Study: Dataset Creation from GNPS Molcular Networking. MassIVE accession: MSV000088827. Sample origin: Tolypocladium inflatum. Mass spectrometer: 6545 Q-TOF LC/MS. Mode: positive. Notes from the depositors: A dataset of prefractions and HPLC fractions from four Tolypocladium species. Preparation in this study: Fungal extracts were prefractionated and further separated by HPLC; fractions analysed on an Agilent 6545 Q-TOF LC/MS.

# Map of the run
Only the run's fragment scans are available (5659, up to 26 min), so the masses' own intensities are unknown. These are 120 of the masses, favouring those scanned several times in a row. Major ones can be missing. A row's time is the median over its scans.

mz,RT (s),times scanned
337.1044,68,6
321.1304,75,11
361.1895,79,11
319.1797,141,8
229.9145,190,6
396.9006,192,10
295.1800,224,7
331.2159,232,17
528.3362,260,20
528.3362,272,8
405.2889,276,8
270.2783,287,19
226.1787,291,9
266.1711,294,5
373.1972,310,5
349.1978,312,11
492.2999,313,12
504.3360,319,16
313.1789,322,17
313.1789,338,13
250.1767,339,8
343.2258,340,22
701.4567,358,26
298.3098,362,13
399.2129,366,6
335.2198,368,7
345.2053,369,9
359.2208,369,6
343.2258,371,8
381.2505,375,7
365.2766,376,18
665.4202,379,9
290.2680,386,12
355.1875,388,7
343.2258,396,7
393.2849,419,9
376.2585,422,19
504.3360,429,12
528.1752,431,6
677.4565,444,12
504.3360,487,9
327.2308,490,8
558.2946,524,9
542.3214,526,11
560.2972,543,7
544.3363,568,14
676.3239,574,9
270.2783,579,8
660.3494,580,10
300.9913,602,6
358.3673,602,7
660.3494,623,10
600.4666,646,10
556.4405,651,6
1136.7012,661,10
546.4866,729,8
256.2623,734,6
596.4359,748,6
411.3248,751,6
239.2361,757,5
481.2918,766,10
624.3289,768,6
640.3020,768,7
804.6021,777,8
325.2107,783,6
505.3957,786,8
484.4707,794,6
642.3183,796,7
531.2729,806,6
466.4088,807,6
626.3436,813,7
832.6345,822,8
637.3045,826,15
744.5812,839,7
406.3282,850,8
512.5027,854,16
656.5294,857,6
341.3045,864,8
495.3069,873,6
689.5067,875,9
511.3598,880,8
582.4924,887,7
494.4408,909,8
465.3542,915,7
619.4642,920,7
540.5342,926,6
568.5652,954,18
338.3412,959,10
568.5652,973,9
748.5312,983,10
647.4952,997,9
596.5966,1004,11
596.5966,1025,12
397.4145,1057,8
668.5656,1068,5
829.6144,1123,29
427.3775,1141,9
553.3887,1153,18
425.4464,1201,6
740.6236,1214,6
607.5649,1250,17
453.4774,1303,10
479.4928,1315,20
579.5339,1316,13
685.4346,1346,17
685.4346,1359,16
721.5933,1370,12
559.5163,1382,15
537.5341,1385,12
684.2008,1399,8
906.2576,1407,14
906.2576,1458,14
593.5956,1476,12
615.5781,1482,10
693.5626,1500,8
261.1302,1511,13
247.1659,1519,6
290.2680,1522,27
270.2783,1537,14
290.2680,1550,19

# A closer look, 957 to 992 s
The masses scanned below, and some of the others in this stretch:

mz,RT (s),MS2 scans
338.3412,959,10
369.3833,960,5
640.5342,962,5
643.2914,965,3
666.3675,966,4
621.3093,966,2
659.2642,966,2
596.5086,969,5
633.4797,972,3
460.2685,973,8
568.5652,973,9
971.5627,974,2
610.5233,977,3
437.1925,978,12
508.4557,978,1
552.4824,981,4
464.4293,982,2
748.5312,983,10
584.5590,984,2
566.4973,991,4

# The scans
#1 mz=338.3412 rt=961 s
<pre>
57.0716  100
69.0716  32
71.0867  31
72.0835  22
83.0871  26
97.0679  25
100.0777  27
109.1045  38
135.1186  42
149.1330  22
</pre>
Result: Ion formula C22H44NO+; adduct and structure open. Much of the strong signal is not assigned to this ion.

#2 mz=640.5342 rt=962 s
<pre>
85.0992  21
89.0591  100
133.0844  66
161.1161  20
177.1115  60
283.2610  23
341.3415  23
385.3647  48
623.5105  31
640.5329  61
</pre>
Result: Ion C34H74NO9+, likely [M+NH4]+ of C34H70O9; structure open. Confidence 0.74. Class: Organooxygen compounds.
Candidates for C34H70O9 [M+NH4]+, with the chance of each: CCCCCCCCCCCCCCCCCCOCCOCCOCCOCCOCCOCCOCCOCCO: 38% | CCCCCCCCCCOCCOCCOCCOCCOCCOCCOCCOCCOCCCCCCCC: 7% | CCCCCCCCCCCCOCCOCCOCCOCCOCCOCCOCCOCCOCCCCCC: 7% | none of these: 48%
Assigned peaks: 341.3415 C22H45O2+ | 623.5105 C34H71O9+ (loss of NH3) | 640.5329 C34H74NO9+ precursor

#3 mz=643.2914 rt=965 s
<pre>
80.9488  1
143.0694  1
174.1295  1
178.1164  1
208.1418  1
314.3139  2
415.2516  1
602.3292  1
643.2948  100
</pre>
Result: Ion formula C33H50NaO7P2+; adduct and structure open. Another ion of the same compound would help confirm this.

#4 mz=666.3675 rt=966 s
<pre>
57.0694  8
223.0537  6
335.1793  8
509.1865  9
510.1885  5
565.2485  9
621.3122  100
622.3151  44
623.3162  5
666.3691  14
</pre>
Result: Neutral losses: C2H7N to 621.3122. Low-mass fragments fit 57.0694 C4H9+.

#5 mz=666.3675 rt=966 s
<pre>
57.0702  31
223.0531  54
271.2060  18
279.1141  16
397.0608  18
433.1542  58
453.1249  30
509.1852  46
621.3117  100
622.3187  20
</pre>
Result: Neutral losses: C2H7N to 621.3117. Low-mass fragments fit 57.0702 C4H9+.

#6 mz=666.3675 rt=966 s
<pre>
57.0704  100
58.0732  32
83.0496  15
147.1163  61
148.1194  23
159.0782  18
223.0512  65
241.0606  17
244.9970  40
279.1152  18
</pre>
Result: Low-mass fragments fit 83.0496 C5H7O+, 57.0704 C4H9+.

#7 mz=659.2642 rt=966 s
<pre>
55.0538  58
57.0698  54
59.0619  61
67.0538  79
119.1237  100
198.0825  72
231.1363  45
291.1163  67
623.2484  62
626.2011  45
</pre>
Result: Low-mass fragments fit 67.0538 C5H7+, 57.0698 C4H9+, 55.0538 C4H7+.

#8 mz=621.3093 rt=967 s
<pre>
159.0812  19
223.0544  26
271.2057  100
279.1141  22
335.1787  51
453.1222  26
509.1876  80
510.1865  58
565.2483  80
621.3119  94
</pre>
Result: Ion C33H51O7P2+, likely [M+H]+ of C33H50O7P2; structure open. This scan alone may not settle the call. Confidence 0.86.
Candidates for C33H50O7P2 [M+H]+, with the chance of each: CC(C)(C)c1ccc(OP2OCC3(CO2)COP(=O)(Oc2ccc(C(C)(C)C)cc2C(C)(C)C)OC3)c(C(C)(C)C)c1: 10% | CC(C)(C)c1ccc(OP2(=O)CC3(CO2)COP(=O)(Oc2ccc(C(C)(C)C)cc2C(C)(C)C)OC3)c(C(C)(C)C)c1 (in silico): 3% | none of these: 87%
Assigned peaks: 159.0812 C11H11O+ | 271.2057 C19H27O+ | 279.1141 C15H20O3P+ | 453.1222 C21H27O7P2+ | 509.1876 C25H35O7P2+ | 565.2483 C29H43O7P2+ (loss of C4H8) | 621.3119 C33H51O7P2+ precursor

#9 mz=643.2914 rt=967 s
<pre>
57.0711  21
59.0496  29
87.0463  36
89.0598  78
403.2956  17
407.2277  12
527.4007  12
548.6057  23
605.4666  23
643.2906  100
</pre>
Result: Comes out with scan 8, and together they fit one molecule, C33H50O7P2, as [M+H]+ there and [M+Na]+ here. That would make the ion C33H50NaO7P2+.

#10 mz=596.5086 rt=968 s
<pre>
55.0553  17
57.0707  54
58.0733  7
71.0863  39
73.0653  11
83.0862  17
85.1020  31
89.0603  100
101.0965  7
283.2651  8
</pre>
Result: Ion C32H70NO8+, likely [M+NH4]+ of C32H66O8; structure open. Confidence 0.82.
Candidates for C32H66O8 [M+NH4]+, with the chance of each: CCCCCCCCCCCCCCCCCCOCCOCCOCCOCCOCCOCCOCCO: 49% | none of these: 51%
Assigned peaks: 57.0707 C4H9+ | 71.0863 C5H11+ | 73.0653 C4H9O+ | 83.0862 C6H11+ | 85.1020 C6H13+ | 101.0965 C6H13O+

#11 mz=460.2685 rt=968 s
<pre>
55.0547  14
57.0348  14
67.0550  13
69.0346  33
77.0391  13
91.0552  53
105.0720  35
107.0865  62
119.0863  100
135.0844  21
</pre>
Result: Ion formula C26H38NO6+; adduct and structure open. This scan alone may not settle the call. Confidence 0.92.
Assigned peaks: 55.0547 C4H7+ | 67.0550 C5H7+ | 77.0391 C6H5+ | 91.0552 C7H7+ | 107.0865 C8H11+ | 119.0863 C9H11+

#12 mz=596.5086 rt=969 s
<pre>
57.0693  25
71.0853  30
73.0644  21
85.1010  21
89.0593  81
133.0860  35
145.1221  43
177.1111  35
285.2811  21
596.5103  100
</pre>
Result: Ion C32H70NO8+, likely [M+NH4]+ of C32H66O8; structure open. Confidence 0.74.
Candidates for C32H66O8 [M+NH4]+, with the chance of each: CCCCCCCCCCCCCCCCCCOCCOCCOCCOCCOCCOCCOCCO: 38% | CCCCCCCCCCOCCOCCOCCOCCOCCOCCOCCOCCCCCCCC: 13% | CCCCCCCCCCCCCOCCOCCOCCOCCOCCOCCOCCOCCCCC: 3% | none of these: 46%
Assigned peaks: 57.0693 C4H9+ | 71.0853 C5H11+ | 73.0644 C4H9O+ | 85.1010 C6H13+ | 145.1221 C8H17O2+ | 596.5103 C32H70NO8+ precursor

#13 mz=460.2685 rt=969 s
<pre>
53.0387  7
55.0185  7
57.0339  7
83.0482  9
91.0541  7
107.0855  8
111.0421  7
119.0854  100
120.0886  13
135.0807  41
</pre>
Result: Tentative composition C26H38NO6+. This scan alone may not settle the call. Confidence 0.79.
Assigned peaks: 53.0387 C4H5+ | 55.0185 C3H3O+ | 57.0339 C3H5O+ | 91.0541 C7H7+ | 107.0855 C8H11+ | 119.0854 C9H11+ | 135.0807 C9H11O+

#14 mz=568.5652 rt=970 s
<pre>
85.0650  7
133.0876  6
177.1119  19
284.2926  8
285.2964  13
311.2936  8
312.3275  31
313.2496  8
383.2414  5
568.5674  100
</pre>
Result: Tentative composition C36H74NO3+.

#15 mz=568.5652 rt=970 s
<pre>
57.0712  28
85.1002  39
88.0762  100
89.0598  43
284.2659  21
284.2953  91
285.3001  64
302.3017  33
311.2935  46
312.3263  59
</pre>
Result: Tentative composition C36H74NO3+. This scan alone may not settle the call. Confidence 0.89.
Assigned peaks: 88.0762 C4H10NO+ | 284.2953 C18H38NO+ | 312.3263 C20H42NO+

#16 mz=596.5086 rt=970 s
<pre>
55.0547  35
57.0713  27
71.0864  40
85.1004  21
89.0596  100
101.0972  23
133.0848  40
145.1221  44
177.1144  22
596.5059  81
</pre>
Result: Low-mass fragments fit 89.0596 C4H9O2+, 55.0547 C4H7+. Possible markers: 89.0596 (polyethylene glycol unit).

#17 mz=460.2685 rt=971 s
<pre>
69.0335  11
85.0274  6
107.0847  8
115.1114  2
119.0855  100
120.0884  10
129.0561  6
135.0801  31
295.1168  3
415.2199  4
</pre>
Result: Ion formula C26H38NO6+; adduct and structure open. This scan alone may not settle the call. Confidence 0.92.
Assigned peaks: 69.0335 C4H5O+ | 119.0855 C9H11+ | 135.0801 C9H11O+

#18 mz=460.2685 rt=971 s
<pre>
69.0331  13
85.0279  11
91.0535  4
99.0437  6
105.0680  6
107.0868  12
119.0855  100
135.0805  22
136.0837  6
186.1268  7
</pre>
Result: Ion formula C26H38NO6+; adduct and structure open. This scan alone may not settle the call. Confidence 0.92.
Assigned peaks: 69.0331 C4H5O+ | 85.0279 C4H5O2+ | 91.0535 C7H7+ | 99.0437 C5H7O2+ | 119.0855 C9H11+ | 135.0805 C9H11O+

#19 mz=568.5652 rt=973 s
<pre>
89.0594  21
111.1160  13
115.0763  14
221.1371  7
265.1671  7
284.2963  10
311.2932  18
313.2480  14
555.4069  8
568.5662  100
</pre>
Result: Tentative composition C36H74NO3+.

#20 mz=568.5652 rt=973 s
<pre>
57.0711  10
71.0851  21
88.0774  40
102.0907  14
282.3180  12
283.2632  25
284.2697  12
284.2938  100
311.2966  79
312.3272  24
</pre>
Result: Tentative composition C36H74NO3+. This scan alone may not settle the call.

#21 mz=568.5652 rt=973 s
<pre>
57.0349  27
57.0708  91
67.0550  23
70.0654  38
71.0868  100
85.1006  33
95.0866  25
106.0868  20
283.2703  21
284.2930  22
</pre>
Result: Tentative composition C36H74NO3+. Confidence 0.80.
Assigned peaks: 57.0708 C4H9+ | 67.0550 C5H7+ | 85.1006 C6H13+ | 95.0866 C7H11+

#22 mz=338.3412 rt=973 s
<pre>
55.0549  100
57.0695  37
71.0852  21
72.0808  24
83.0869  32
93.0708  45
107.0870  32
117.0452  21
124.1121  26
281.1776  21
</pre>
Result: Tentative composition C22H44NO+. Confidence 0.75.
Assigned peaks: 55.0549 C4H7+ | 57.0695 C4H9+ | 71.0852 C5H11+ | 72.0808 C4H10N+ | 93.0708 C7H9+ | 124.1121 C8H14N+

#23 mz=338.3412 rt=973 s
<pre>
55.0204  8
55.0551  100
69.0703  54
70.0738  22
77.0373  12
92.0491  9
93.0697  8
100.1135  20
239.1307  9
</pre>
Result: Tentative composition C22H44NO+. Confidence 0.80.
Assigned peaks: 55.0551 C4H7+ | 69.0703 C5H9+ | 93.0697 C7H9+

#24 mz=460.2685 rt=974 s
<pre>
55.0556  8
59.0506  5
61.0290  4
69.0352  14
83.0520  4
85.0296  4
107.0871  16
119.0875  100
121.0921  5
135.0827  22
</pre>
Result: Ion formula C26H38NO6+; adduct and structure open. This scan alone may not settle the call. Much of the strong signal is not assigned to this ion.

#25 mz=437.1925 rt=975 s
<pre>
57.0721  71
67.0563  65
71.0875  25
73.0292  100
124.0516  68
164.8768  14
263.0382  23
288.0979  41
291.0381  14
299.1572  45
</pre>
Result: Tentative composition C24H30NaO6+. Another ion of the same compound would help confirm this. Much of the strong signal is not assigned to this ion.

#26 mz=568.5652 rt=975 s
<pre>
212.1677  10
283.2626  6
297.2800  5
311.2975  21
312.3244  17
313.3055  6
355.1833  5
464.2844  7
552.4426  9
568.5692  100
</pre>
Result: Tentative composition C36H74NO3+. This scan alone may not settle the call.

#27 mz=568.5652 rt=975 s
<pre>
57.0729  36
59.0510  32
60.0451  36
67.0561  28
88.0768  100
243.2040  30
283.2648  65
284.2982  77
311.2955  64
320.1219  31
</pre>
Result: Tentative composition C36H74NO3+. Much of the strong signal is not assigned to this ion.

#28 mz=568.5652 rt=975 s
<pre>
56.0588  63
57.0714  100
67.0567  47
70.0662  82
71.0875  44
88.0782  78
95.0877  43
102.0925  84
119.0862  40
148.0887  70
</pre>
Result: Tentative composition C36H74NO3+. Much of the strong signal is not assigned to this ion.

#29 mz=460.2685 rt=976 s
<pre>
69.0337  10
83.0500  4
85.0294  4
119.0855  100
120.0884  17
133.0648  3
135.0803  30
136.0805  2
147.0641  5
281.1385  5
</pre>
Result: Ion formula C26H38NO6+; adduct and structure open. This scan alone may not settle the call. Confidence 0.91.
Assigned peaks: 69.0337 C4H5O+ | 119.0855 C9H11+ | 135.0803 C9H11O+ | 281.1385 C15H21O5+

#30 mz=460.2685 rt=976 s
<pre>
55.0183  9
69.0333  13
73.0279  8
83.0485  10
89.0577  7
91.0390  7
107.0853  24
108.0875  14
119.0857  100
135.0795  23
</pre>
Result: Ion formula C26H38NO6+; adduct and structure open. This scan alone may not settle the call. Confidence 0.92.
Assigned peaks: 55.0183 C3H3O+ | 69.0333 C4H5O+ | 73.0279 C3H5O2+ | 83.0485 C5H7O+ | 91.0390 C3H7O3+ | 107.0853 C8H11+ | 119.0857 C9H11+

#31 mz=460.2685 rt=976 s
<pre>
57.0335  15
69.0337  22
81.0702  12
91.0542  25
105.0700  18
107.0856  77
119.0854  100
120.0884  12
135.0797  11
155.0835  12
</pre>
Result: Ion formula C26H38NO6+; adduct and structure open. This scan alone may not settle the call. Confidence 0.92.
Assigned peaks: 57.0335 C3H5O+ | 69.0337 C4H5O+ | 81.0702 C6H9+ | 91.0542 C7H7+ | 105.0700 C8H9+ | 107.0856 C8H11+ | 119.0854 C9H11+ | 135.0797 C9H11O+

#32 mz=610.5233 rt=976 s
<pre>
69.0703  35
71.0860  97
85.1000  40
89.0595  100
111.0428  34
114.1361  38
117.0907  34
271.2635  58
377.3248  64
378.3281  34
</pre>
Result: Tentative composition C33H72NO8+.

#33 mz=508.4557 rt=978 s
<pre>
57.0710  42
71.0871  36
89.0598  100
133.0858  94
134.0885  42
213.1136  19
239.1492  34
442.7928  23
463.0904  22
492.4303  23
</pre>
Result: Ion C28H62NO6+, likely [M+NH4]+ of C28H58O6; structure open.

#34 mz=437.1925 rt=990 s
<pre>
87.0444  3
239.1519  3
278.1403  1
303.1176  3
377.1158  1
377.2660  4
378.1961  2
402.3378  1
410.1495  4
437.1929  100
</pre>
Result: Tentative composition C24H30NaO6+. This scan alone may not settle the call.

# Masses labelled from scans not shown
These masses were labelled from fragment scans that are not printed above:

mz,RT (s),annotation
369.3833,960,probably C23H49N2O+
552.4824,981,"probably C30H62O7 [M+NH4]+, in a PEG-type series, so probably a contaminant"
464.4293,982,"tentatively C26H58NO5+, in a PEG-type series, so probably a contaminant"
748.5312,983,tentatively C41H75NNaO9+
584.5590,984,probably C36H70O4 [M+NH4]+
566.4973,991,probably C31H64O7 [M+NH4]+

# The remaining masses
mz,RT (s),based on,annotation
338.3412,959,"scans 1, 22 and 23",probably C22H44NO+ (the spectrum may be mixed)
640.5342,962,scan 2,"probably C34H70O9 [M+NH4]+, in a PEG-type series, so probably a contaminant"
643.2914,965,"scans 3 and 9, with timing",probably [M+Na]+ of the molecule that gives 621.3093 (C33H50O7P2)
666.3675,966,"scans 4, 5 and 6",unassigned
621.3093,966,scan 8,probably C33H50O7P2 [M+H]+
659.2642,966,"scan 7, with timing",probably [M+K]+ of the molecule that gives 621.3093 (C33H50O7P2)
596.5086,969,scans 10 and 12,"probably C32H66O8 [M+NH4]+, in a PEG-type series, so probably a contaminant"
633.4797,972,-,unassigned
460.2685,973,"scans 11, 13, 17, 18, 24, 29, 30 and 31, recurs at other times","probably C26H38NO6+ (perhaps background, or a peak's tail)"
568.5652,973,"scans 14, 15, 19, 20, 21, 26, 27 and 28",tentatively C36H74NO3+
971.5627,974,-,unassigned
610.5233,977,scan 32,tentatively C33H72NO8+
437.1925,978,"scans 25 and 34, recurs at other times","tentatively C24H30NaO6+ (the spectrum may be mixed) (perhaps background, or a peak's tail)"
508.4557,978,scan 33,"probably C28H58O6 [M+NH4]+, in a PEG-type series, so probably a contaminant"

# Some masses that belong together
- At 966 s, 3 masses probably come from one molecule, C33H50O7P2: 621.3093 [M+H]+, 643.2914 [M+Na]+ and 659.2642 [M+K]+.